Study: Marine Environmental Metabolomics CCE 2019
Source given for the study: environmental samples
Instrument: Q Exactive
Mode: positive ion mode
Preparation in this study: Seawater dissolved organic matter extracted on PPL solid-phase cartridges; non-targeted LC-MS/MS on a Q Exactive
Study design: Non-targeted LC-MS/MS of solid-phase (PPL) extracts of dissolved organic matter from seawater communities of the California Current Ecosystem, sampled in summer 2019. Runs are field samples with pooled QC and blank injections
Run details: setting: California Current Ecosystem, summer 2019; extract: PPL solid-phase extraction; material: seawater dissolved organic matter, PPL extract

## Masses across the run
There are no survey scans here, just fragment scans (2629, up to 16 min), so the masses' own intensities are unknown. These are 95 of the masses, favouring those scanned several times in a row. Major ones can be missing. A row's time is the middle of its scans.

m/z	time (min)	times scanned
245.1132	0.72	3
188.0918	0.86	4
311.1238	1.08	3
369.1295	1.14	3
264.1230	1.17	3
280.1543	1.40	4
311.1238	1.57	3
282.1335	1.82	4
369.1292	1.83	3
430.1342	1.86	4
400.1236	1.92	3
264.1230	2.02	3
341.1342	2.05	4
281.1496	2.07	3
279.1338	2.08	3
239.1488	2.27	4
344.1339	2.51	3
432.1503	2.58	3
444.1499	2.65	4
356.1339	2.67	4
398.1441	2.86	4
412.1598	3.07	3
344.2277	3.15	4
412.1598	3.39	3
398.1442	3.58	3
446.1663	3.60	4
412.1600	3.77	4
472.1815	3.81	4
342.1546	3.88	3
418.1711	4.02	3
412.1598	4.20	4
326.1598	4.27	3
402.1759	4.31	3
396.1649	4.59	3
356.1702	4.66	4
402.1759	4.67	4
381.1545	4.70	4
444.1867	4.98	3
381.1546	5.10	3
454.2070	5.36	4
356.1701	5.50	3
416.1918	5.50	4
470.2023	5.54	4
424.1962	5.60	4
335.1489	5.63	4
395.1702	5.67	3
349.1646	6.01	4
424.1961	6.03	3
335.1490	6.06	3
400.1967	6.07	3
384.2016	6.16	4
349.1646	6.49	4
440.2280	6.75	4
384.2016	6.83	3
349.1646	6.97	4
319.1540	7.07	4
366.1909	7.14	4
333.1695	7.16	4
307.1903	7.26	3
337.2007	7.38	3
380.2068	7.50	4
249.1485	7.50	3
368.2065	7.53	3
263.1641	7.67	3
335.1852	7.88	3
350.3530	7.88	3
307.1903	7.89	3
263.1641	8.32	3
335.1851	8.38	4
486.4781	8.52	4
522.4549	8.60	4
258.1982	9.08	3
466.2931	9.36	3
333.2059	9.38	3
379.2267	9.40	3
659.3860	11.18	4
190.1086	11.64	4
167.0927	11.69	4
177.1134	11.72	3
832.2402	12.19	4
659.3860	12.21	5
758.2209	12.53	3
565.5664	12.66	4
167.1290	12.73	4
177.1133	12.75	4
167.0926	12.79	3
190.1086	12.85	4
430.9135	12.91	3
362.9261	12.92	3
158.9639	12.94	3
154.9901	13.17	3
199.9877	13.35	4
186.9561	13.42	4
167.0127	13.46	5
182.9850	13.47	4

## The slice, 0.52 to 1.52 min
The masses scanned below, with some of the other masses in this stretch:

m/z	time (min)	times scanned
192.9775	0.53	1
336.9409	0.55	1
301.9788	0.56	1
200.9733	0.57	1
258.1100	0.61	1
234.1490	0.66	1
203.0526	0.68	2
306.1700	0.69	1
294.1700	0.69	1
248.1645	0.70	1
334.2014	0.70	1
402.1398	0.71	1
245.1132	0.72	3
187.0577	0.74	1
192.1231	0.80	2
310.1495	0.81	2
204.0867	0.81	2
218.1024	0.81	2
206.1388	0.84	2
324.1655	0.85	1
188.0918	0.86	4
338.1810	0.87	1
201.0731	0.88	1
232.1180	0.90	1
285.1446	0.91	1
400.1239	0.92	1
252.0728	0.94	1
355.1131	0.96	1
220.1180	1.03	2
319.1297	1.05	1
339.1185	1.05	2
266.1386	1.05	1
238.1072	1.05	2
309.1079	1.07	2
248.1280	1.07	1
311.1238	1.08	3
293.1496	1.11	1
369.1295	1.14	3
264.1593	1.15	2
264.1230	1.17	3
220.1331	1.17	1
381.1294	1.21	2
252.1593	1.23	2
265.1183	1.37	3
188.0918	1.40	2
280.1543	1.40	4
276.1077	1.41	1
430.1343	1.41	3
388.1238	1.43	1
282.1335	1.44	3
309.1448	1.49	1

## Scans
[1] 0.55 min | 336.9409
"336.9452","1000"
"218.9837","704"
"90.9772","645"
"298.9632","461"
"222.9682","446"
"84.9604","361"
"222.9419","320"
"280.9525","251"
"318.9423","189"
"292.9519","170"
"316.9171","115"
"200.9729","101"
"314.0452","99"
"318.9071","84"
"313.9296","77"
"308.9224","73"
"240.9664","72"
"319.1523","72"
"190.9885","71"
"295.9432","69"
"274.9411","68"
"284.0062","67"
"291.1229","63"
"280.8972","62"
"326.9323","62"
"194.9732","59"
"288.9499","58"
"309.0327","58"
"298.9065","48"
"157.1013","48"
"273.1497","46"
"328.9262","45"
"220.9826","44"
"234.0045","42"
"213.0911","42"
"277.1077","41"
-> Reads as inorganic or metal-containing ion. Confidence 0.65.

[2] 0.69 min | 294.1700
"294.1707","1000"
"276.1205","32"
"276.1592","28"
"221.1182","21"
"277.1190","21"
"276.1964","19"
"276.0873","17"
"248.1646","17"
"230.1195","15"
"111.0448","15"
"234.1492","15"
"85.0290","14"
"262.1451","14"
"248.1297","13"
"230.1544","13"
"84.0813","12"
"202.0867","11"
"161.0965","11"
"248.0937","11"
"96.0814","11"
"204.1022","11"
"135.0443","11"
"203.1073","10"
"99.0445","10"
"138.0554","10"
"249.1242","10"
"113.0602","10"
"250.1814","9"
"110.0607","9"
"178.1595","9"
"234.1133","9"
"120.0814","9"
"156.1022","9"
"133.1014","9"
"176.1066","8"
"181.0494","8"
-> The ion is C16H24NO4+. Confidence 0.95.
Annotated peaks:
- 294.1707 C16H24NO4+ (precursor)
- 276.1592 C16H22NO3+
- 262.1451 C15H20NO3+
- 250.1814 C15H24NO2+
- 248.1646 C15H22NO2+
- 248.1297 C14H18NO3+
- 234.1492 C14H20NO2+
- 234.1133 C13H16NO3+
- 230.1544 C15H20NO+
- 221.1182 C13H17O3+
- 204.1022 C12H14NO2+
- 203.1073 C13H15O2+
- 181.0494 C9H9O4+
- 178.1595 C12H20N+
- 176.1066 C11H14NO+
- 161.0965 C11H13O+
- 156.1022 C8H14NO2+
- 138.0554 C7H8NO2+
- 135.0443 C8H7O2+
- 120.0814 C8H10N+
- 113.0602 C6H9O2+
- 111.0448 C6H7O2+
- 110.0607 C6H8NO+
- 99.0445 C5H7O2+
- 96.0814 C6H10N+
- 85.0290 C4H5O2+
- 84.0813 C5H10N+

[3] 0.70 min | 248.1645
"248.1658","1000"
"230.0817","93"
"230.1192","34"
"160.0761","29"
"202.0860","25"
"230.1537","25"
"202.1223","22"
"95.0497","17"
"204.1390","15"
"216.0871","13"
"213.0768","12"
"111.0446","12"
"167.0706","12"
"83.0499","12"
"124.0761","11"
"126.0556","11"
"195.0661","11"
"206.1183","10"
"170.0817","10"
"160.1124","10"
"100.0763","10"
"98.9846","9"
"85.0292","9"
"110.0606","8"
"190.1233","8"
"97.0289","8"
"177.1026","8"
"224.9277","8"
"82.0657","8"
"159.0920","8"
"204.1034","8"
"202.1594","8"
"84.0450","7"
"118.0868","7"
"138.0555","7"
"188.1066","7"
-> Ion formula probably C15H22NO2+.

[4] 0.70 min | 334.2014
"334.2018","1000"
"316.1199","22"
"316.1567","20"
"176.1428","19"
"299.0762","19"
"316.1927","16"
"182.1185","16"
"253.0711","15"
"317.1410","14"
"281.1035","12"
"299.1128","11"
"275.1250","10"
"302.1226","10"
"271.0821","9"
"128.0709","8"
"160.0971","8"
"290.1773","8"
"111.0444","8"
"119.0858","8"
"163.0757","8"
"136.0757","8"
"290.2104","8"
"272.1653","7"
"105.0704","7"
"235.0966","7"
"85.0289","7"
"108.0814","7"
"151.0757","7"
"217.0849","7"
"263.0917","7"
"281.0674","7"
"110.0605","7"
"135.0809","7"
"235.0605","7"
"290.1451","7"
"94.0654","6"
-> Ion formula probably C19H28NO4+.

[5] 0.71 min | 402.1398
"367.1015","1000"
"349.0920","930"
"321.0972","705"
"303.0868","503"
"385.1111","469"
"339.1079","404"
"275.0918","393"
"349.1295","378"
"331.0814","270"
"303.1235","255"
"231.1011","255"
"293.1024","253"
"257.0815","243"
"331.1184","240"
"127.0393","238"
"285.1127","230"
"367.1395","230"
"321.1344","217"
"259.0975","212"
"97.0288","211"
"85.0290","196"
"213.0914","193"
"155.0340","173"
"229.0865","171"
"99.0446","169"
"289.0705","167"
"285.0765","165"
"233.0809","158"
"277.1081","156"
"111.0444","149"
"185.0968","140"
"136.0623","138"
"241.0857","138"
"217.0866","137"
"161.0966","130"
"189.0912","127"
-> C17H24NO10+; most likely C17H20O10 as [M+NH4]+. No structure assigned. Confidence 0.98.
Annotated peaks:
- 349.0920 C17H17O8+
- 339.1079 C16H19O8+
- 331.0814 C17H15O7+
- 321.0972 C16H17O7+
- 303.0868 C16H15O6+
- 293.1024 C15H17O6+
- 289.0705 C15H13O6+
- 285.0765 C16H13O5+
- 277.1081 C15H17O5+
- 275.0918 C15H15O5+
- 259.0975 C15H15O4+
- 257.0815 C15H13O4+
- 241.0857 C15H13O3+
- 233.0809 C13H13O4+
- 229.0865 C14H13O3+
- 217.0866 C13H13O3+
- 213.0914 C14H13O2+
- 189.0912 C12H13O2+
- 185.0968 C13H13O+
- 161.0966 C11H13O+
- 155.0340 C7H7O4+
- 127.0393 C6H7O3+
- 111.0444 C6H7O2+
- 99.0446 C5H7O2+
- 97.0288 C5H5O2+
- 85.0290 C4H5O2+

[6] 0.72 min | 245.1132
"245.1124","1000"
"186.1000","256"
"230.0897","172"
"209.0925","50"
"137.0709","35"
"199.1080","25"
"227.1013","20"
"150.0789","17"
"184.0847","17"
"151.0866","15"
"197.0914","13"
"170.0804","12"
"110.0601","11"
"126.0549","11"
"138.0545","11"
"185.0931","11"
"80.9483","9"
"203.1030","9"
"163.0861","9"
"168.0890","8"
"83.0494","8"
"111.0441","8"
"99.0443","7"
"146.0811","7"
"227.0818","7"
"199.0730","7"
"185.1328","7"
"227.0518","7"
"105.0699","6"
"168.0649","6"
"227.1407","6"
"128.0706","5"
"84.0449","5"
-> Likely Palythine, COC1=C(NCC(=O)O)CC(O)(CO)CC1=N (C10H16N2O5, [M+H]+). Confidence 0.78. Likely class: Carboxylic acids and derivatives.
Annotated peaks:
- 245.1124 C10H17N2O5+ (precursor)
- 230.0897 C9H14N2O5+•
- 209.0925 C10H13N2O3+
- 199.1080 C9H15N2O3+
- 185.0931 C8H13N2O3+ (piece *NC1=C(OC)C(=N)CC(O)(CO)C1)
- 151.0866 C8H11N2O+
- 138.0545 C7H8NO2+
- 137.0709 C7H9N2O+
- 126.0549 C6H8NO2+
- 110.0601 C6H8NO+
Ranked candidates for C10H16N2O5 [M+H]+:
- Palythine, COC1=C(NCC(=O)O)CC(O)(CO)CC1=N 0.78
- not listed 0.22

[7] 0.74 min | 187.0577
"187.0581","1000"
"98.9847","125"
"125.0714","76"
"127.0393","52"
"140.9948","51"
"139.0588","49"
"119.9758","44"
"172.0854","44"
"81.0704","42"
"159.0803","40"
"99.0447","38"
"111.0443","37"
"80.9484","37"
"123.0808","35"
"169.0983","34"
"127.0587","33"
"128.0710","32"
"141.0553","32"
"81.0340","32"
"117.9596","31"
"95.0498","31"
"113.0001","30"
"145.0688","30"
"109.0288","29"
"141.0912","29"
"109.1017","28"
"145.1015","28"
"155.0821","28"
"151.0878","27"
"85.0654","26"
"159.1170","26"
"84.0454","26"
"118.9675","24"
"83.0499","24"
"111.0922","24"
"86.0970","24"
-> By mass alone: 85.0654 C5H9O+. Formula: undetermined. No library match.

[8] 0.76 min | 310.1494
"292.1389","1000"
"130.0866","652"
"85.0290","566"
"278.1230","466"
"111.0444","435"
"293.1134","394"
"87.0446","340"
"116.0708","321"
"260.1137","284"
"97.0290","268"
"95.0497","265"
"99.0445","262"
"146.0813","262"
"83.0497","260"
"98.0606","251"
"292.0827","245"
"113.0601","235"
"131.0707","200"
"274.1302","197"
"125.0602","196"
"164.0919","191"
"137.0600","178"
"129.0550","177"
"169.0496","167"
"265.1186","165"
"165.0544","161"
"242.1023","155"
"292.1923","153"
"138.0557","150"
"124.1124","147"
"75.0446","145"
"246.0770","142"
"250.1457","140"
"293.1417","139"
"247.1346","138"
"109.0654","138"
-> C12H24NO8+; most likely C12H23NO8 as [M+H]+. No structure assigned. Confidence 0.77.
Annotated peaks:
- 292.1389 C12H22NO7+
- 260.1137 C11H18NO6+
- 242.1023 C11H16NO5+
- 169.0496 C8H9O4+
- 165.0544 C9H9O3+
- 164.0919 C6H14NO4+
- 146.0813 C6H12NO3+
- 138.0557 C7H8NO2+
- 137.0600 C8H9O2+
- 131.0707 C6H11O3+
- 130.0866 C6H12NO2+
- 129.0550 C6H9O3+
- 125.0602 C7H9O2+
- 124.1124 C8H14N+
- 116.0708 C5H10NO2+
- 113.0601 C6H9O2+
- 111.0444 C6H7O2+
- 109.0654 C7H9O+
- 99.0445 C5H7O2+
- 98.0606 C5H8NO+
- 97.0290 C5H5O2+
- 95.0497 C6H7O+
- 87.0446 C4H7O2+
- 85.0290 C4H5O2+
- 83.0497 C5H7O+
- 75.0446 C3H7O2+

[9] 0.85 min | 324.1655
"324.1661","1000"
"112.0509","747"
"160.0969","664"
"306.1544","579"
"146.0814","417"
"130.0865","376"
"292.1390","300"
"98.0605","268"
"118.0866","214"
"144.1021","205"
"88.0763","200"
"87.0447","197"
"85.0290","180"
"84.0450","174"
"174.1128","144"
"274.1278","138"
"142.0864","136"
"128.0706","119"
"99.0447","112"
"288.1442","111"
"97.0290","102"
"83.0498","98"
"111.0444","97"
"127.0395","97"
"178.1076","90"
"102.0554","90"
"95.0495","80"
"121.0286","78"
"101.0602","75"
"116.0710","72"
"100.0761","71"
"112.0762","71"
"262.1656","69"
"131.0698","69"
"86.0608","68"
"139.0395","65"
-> C13H26NO8+; most likely C13H25NO8 as [M+H]+. No structure assigned. Confidence 0.86.
Annotated peaks:
- 324.1661 C13H26NO8+ (precursor)
- 292.1390 C12H22NO7+
- 288.1442 C13H22NO6+
- 262.1656 C12H24NO5+
- 178.1076 C7H16NO4+
- 174.1128 C8H16NO3+
- 160.0969 C7H14NO3+
- 146.0814 C6H12NO3+
- 144.1021 C7H14NO2+
- 142.0864 C7H12NO2+
- 139.0395 C7H7O3+
- 131.0698 C6H11O3+
- 130.0865 C6H12NO2+
- 128.0706 C6H10NO2+
- 127.0395 C6H7O3+
- 121.0286 C7H5O2+
- 118.0866 C5H12NO2+
- 116.0710 C5H10NO2+
- 112.0762 C6H10NO+
- 111.0444 C6H7O2+
- 102.0554 C4H8NO2+
- 101.0602 C5H9O2+
- 100.0761 C5H10NO+
- 99.0447 C5H7O2+
- 98.0605 C5H8NO+
- 97.0290 C5H5O2+
- 95.0495 C6H7O+
- 88.0763 C4H10NO+
- 87.0447 C4H7O2+
- 86.0608 C4H8NO+
- 85.0290 C4H5O2+
- 84.0450 C4H6NO+
- 83.0498 C5H7O+

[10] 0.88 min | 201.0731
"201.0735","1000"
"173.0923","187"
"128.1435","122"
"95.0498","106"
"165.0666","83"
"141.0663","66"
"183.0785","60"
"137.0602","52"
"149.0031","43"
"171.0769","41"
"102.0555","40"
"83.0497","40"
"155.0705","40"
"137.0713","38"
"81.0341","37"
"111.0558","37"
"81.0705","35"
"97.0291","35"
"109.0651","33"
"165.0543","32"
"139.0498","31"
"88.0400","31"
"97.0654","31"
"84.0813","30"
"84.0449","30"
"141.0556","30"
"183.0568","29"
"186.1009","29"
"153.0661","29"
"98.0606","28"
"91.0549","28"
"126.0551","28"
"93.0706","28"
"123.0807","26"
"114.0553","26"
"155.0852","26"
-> By mass alone: 171.0769 C7H11N2O3+, 153.0661 C7H9N2O2+, 141.0663 C6H9N2O2+, 137.0713 C7H9N2O+, 126.0551 C6H8NO2+, 91.0549 C7H7+. Possible markers: 91.0549 (benzyl or tropylium). Formula: undetermined. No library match.

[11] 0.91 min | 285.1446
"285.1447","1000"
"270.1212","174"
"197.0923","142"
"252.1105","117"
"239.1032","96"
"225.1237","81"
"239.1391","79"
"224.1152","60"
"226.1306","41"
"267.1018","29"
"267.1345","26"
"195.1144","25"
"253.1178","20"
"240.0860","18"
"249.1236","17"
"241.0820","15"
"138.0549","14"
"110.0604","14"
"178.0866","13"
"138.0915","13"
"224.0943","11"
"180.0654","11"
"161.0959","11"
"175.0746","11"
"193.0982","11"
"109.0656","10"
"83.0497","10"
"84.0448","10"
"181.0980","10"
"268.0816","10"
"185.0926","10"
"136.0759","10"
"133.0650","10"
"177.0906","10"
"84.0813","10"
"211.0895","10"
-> Likely Palythene, CC=CNC1=C(OC)C(=NCC(=O)O)CC(O)(CO)C1 (C13H20N2O5, [M+H]+). Confidence 0.74. Likely class: Carboxylic acids and derivatives.
Annotated peaks:
- 285.1447 C13H21N2O5+ (precursor)
- 270.1212 C12H18N2O5+•
- 267.1345 C13H19N2O4+
- 252.1105 C12H16N2O4+•
- 249.1236 C13H17N2O3+
- 241.0820 C10H13N2O5+
- 239.1391 C12H19N2O3+
- 239.1032 C11H15N2O4+
- 225.1237 C11H17N2O3+ (piece *N=C1CC(O)(CO)CC(NC=CC)=C1OC)
- 224.1152 C11H16N2O3+•
- 197.0923 C9H13N2O3+
- 193.0982 C10H13N2O2+
- 185.0926 C8H13N2O3+
- 181.0980 C9H13N2O2+
- 180.0654 C9H10NO3+
- 178.0866 C10H12NO2+
- 177.0906 C11H13O2+
- 161.0959 C11H13O+
- 138.0915 C8H12NO+
- 138.0549 C7H8NO2+
- 136.0759 C8H10NO+
- 133.0650 C9H9O+
- 110.0604 C6H8NO+
- 109.0656 C7H9O+
- 84.0813 C5H10N+
- 84.0448 C4H6NO+
- 83.0497 C5H7O+
Ranked candidates for C13H20N2O5 [M+H]+:
- Palythene, CC=CNC1=C(OC)C(=NCC(=O)O)CC(O)(CO)C1 0.74
- not listed 0.26

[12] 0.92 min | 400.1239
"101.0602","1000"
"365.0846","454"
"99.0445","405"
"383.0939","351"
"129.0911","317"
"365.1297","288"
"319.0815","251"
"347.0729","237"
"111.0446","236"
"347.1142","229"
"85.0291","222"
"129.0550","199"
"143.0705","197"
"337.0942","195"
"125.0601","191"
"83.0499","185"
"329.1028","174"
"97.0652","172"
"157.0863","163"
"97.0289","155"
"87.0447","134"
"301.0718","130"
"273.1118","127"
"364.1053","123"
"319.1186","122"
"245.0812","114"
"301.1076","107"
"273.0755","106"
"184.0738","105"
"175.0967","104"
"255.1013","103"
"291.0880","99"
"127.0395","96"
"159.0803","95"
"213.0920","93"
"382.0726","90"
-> Ion formula probably C17H22NO10+. Confidence 0.65.
Annotated peaks:
- 319.0815 C16H15O7+
- 301.0718 C16H13O6+
- 291.0880 C15H15O6+
- 273.0755 C15H13O5+
- 255.1013 C16H15O3+
- 245.0812 C14H13O4+
- 213.0920 C14H13O2+
- 175.0967 C8H15O4+
- 159.0803 C11H11O+
- 157.0863 C8H13O3+
- 143.0705 C7H11O3+
- 129.0911 C7H13O2+
- 129.0550 C6H9O3+
- 127.0395 C6H7O3+
- 125.0601 C7H9O2+
- 111.0446 C6H7O2+
- 101.0602 C5H9O2+
- 99.0445 C5H7O2+
- 97.0652 C6H9O+
- 97.0289 C5H5O2+
- 87.0447 C4H7O2+
- 85.0291 C4H5O2+
- 83.0499 C5H7O+
Ranked candidates for C17H18O10 [M+NH4]+:
- Chrysoqueen, COc1cc(O)c2c(c1)C(O)C1(O)CC(C)(O)C3OC(=O)OC3C1(O)C2=O 0.19
- CC1C(=O)OC2C(O)C34C5CC(C)C36C(OC(=O)C6O)OC4(C(=O)O5)C12O 0.11
- not listed 0.70

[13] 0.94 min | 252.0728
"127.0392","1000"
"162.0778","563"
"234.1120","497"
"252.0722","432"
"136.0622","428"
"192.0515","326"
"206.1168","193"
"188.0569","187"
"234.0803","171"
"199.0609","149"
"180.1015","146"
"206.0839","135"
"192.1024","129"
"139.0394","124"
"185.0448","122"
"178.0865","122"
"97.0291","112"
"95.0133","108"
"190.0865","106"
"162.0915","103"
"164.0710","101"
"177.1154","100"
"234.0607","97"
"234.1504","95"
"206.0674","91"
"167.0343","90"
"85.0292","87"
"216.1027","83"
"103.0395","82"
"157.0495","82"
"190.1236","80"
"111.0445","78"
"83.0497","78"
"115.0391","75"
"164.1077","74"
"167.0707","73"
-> [M+H]+ of C9H9N5O4; best candidate, uncertain: 2-(9H-purin-6-ylamino)butanedioic acid, O=C(O)CC(Nc1ncnc2[nH]cnc12)C(=O)O. Confidence 0.52. Likely class: Carboxylic acids and derivatives.
Annotated peaks:
- 252.0722 C9H10N5O4+ (precursor)
- 206.0674 C8H8N5O2+
- 192.0515 C7H6N5O2+
- 188.0569 C8H6N5O+
- 162.0778 C7H8N5+
- 136.0622 C5H6N5+
- 127.0392 C6H7O3+
- 115.0391 C5H7O3+
- 111.0445 C6H7O2+
- 103.0395 C4H7O3+
- 97.0291 C5H5O2+
- 95.0133 C5H3O2+
- 85.0292 C4H5O2+
- 83.0497 C5H7O+
Ranked candidates for C9H9N5O4 [M+H]+:
- 2-(9H-purin-6-ylamino)butanedioic acid, O=C(O)CC(Nc1ncnc2[nH]cnc12)C(=O)O 0.52
- not listed 0.48

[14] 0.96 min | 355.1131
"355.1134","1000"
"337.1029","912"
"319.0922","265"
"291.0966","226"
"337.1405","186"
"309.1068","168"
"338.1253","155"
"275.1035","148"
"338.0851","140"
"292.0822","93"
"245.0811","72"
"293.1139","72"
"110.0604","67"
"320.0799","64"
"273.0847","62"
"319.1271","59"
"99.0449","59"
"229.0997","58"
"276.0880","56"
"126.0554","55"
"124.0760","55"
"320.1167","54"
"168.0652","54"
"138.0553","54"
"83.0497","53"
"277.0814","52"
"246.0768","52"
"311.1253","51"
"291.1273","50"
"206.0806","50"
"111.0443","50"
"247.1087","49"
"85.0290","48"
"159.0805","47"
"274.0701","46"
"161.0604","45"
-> C15H19N2O8+; most likely C15H18N2O8 as [M+H]+. No structure assigned. Confidence 0.84.
Annotated peaks:
- 355.1134 C15H19N2O8+ (precursor)
- 337.1029 C15H17N2O7+
- 311.1253 C14H19N2O6+
- 293.1139 C14H17N2O5+
- 292.0822 C14H14NO6+
- 276.0880 C14H14NO5+
- 275.1035 C14H15N2O4+
- 247.1087 C13H15N2O3+
- 246.0768 C13H12NO4+
- 245.0811 C14H13O4+
- 168.0652 C8H10NO3+
- 161.0604 C10H9O2+
- 159.0805 C11H11O+
- 138.0553 C7H8NO2+
- 126.0554 C6H8NO2+
- 124.0760 C7H10NO+
- 111.0443 C6H7O2+
- 110.0604 C6H8NO+
- 99.0449 C5H7O2+
- 85.0290 C4H5O2+
- 83.0497 C5H7O+

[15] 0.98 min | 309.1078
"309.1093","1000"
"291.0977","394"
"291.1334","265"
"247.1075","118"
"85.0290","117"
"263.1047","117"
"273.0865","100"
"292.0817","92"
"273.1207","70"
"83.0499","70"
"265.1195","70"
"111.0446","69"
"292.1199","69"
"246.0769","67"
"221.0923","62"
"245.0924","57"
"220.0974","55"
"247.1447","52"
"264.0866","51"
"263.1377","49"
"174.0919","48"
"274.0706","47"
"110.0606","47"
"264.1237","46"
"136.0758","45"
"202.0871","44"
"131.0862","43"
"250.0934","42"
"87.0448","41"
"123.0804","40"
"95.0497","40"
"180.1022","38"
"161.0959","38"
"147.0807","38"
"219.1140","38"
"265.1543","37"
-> C14H17N2O6+; most likely C14H16N2O6 as [M+H]+. No structure assigned. Confidence 0.84.
Annotated peaks:
- 309.1093 C14H17N2O6+ (precursor)
- 292.0817 C14H14NO6+
- 291.0977 C14H15N2O5+
- 265.1195 C13H17N2O4+
- 264.0866 C13H14NO5+
- 247.1075 C13H15N2O3+
- 246.0769 C13H12NO4+
- 245.0924 C13H13N2O3+
- 221.0923 C11H13N2O3+
- 220.0974 C12H14NO3+
- 219.1140 C12H15N2O2+
- 202.0871 C12H12NO2+
- 180.1022 C10H14NO2+
- 174.0919 C11H12NO+
- 161.0959 C11H13O+
- 147.0807 C10H11O+
- 136.0758 C8H10NO+
- 131.0862 C10H11+
- 123.0804 C8H11O+
- 111.0446 C6H7O2+
- 110.0606 C6H8NO+
- 95.0497 C6H7O+
- 87.0448 C4H7O2+
- 85.0290 C4H5O2+
- 83.0499 C5H7O+
Ranked candidates for C14H16N2O6 [M+H]+:
- Indicaxanthin, O=C([O-])C1=CC(=CC=[N+]2CCCC2C(=O)O)CC(C(=O)O)N1 0.10
- not listed 0.90

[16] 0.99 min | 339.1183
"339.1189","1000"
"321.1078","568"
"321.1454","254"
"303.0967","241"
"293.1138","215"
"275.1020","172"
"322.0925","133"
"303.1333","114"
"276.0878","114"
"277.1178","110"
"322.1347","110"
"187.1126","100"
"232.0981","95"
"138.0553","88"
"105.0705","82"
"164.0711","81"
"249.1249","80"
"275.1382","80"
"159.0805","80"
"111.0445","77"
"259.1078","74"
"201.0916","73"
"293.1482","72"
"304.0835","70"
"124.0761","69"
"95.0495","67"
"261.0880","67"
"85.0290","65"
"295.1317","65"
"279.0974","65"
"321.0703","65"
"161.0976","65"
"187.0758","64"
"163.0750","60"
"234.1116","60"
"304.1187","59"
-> C15H19N2O7+; most likely C15H18N2O7 as [M+H]+. No structure assigned.

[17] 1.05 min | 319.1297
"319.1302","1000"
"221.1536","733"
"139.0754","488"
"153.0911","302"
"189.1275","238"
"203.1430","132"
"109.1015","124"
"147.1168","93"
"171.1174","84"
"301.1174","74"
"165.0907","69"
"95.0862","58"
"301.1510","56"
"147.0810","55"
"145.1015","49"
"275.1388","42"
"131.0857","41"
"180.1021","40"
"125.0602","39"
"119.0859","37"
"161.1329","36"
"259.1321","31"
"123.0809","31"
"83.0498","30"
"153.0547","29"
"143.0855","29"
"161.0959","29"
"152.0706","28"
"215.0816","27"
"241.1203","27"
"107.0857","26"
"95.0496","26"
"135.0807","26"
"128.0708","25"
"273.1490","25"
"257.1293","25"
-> Neutral losses: H3PO4 to 221.1536. Candidate ion formulas, none certain: C14H24O6P+ 0.51; C15H24ClO5+ 0.23. Top candidate: [M+H]+ of C14H23O6P. If C14H24O6P+: assigned ions: 221.1536 C14H21O2+, 189.1275 C13H17O+, 171.1174 C13H15+, 165.0907 C10H13O2+, 161.1329 C12H17+, 153.0911 C9H13O2+, 153.0547 C8H9O3+, 147.1168 C11H15+, 147.0810 C10H11O+, 139.0754 C8H11O2+, 131.0857 C10H11+, 125.0602 C7H9O2+, 123.0809 C8H11O+, 119.0859 C9H11+, 109.1015 C8H13+, 95.0862 C7H11+, 83.0498 C5H7O+. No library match.

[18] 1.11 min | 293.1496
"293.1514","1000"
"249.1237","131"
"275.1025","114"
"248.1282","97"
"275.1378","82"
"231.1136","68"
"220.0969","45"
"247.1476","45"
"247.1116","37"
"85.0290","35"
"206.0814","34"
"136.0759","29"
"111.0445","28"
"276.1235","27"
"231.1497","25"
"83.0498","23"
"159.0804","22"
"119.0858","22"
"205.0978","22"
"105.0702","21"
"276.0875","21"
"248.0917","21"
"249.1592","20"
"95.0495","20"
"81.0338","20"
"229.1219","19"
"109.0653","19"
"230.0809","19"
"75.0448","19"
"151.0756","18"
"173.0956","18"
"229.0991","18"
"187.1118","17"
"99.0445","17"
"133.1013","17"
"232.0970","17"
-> Ion formula probably C15H21N2O4+. This spectrum alone may not be enough to confirm it. Confidence 0.64.
Annotated peaks:
- 293.1514 C15H21N2O4+ (precursor)
- 276.1235 C15H18NO4+
- 249.1237 C13H17N2O3+
- 248.1282 C14H18NO3+
- 248.0917 C13H14NO4+
- 232.0970 C13H14NO3+
- 231.1497 C14H19N2O+
- 231.1136 C13H15N2O2+
- 230.0809 C13H12NO3+
- 220.0969 C12H14NO3+
- 206.0814 C11H12NO3+
- 205.0978 C11H13N2O2+
- 187.1118 C13H15O+
- 173.0956 C12H13O+
- 159.0804 C11H11O+
- 151.0756 C9H11O2+
- 136.0759 C8H10NO+
- 119.0858 C9H11+
- 111.0445 C6H7O2+
- 109.0653 C7H9O+
- 105.0702 C8H9+
- 99.0445 C5H7O2+
- 95.0495 C6H7O+
- 85.0290 C4H5O2+
- 83.0498 C5H7O+
- 81.0338 C5H5O+
- 75.0448 C3H7O2+

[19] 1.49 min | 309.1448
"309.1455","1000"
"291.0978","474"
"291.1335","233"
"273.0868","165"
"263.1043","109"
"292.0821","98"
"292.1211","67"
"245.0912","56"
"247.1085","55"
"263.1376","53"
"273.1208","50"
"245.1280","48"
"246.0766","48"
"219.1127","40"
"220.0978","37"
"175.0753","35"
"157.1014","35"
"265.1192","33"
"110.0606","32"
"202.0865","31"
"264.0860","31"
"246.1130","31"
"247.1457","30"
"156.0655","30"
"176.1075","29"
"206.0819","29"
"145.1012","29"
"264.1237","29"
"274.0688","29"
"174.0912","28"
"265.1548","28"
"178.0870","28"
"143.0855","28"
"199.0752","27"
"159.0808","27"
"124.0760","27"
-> Ion formula probably C15H21N2O5+.

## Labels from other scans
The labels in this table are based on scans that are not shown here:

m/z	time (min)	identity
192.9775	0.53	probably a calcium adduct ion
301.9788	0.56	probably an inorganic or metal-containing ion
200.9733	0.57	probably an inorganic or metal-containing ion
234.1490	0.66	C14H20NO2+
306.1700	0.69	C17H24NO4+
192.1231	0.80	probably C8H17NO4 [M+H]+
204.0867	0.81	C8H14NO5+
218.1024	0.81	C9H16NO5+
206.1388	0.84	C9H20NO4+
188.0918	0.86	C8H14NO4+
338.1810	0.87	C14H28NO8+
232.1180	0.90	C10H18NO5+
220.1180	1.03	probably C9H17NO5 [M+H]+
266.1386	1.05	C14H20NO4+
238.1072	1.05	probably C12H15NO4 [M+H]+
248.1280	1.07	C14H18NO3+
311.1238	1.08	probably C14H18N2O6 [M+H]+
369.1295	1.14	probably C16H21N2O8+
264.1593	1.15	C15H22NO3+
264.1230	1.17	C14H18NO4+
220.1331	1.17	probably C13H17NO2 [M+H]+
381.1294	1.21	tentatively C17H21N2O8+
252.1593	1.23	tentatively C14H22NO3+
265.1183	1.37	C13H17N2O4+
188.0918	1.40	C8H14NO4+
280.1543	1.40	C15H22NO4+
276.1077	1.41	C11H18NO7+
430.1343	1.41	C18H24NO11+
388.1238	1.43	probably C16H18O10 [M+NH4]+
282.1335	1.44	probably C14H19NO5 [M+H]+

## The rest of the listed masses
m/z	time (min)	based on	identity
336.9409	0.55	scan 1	probably an inorganic or metal-containing ion
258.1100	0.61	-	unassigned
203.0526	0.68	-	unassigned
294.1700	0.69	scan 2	C16H24NO4+
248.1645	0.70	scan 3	tentatively C15H22NO2+
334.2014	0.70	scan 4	tentatively C19H28NO4+
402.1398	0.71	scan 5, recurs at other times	probably C17H20O10 [M+NH4]+ (perhaps background, or a peak's tail)
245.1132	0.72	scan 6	likely Palythine, C10H16N2O5 [M+H]+
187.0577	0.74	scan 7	unassigned
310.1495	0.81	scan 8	probably C12H23NO8 [M+H]+
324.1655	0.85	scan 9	probably C13H25NO8 [M+H]+
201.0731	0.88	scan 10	unassigned
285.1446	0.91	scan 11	likely Palythene, C13H20N2O5 [M+H]+
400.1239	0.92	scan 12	tentatively C17H22NO10+
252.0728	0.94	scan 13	tentatively 2-(9H-purin-6-ylamino)butanedioic acid, C9H9N5O4 [M+H]+
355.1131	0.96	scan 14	probably C15H18N2O8 [M+H]+
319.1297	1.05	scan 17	unassigned
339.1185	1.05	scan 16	probably C15H18N2O7 [M+H]+
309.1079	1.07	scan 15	probably C14H16N2O6 [M+H]+
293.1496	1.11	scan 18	tentatively C15H21N2O4+
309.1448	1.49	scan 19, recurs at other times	tentatively C15H21N2O5+ (perhaps background, or a peak's tail)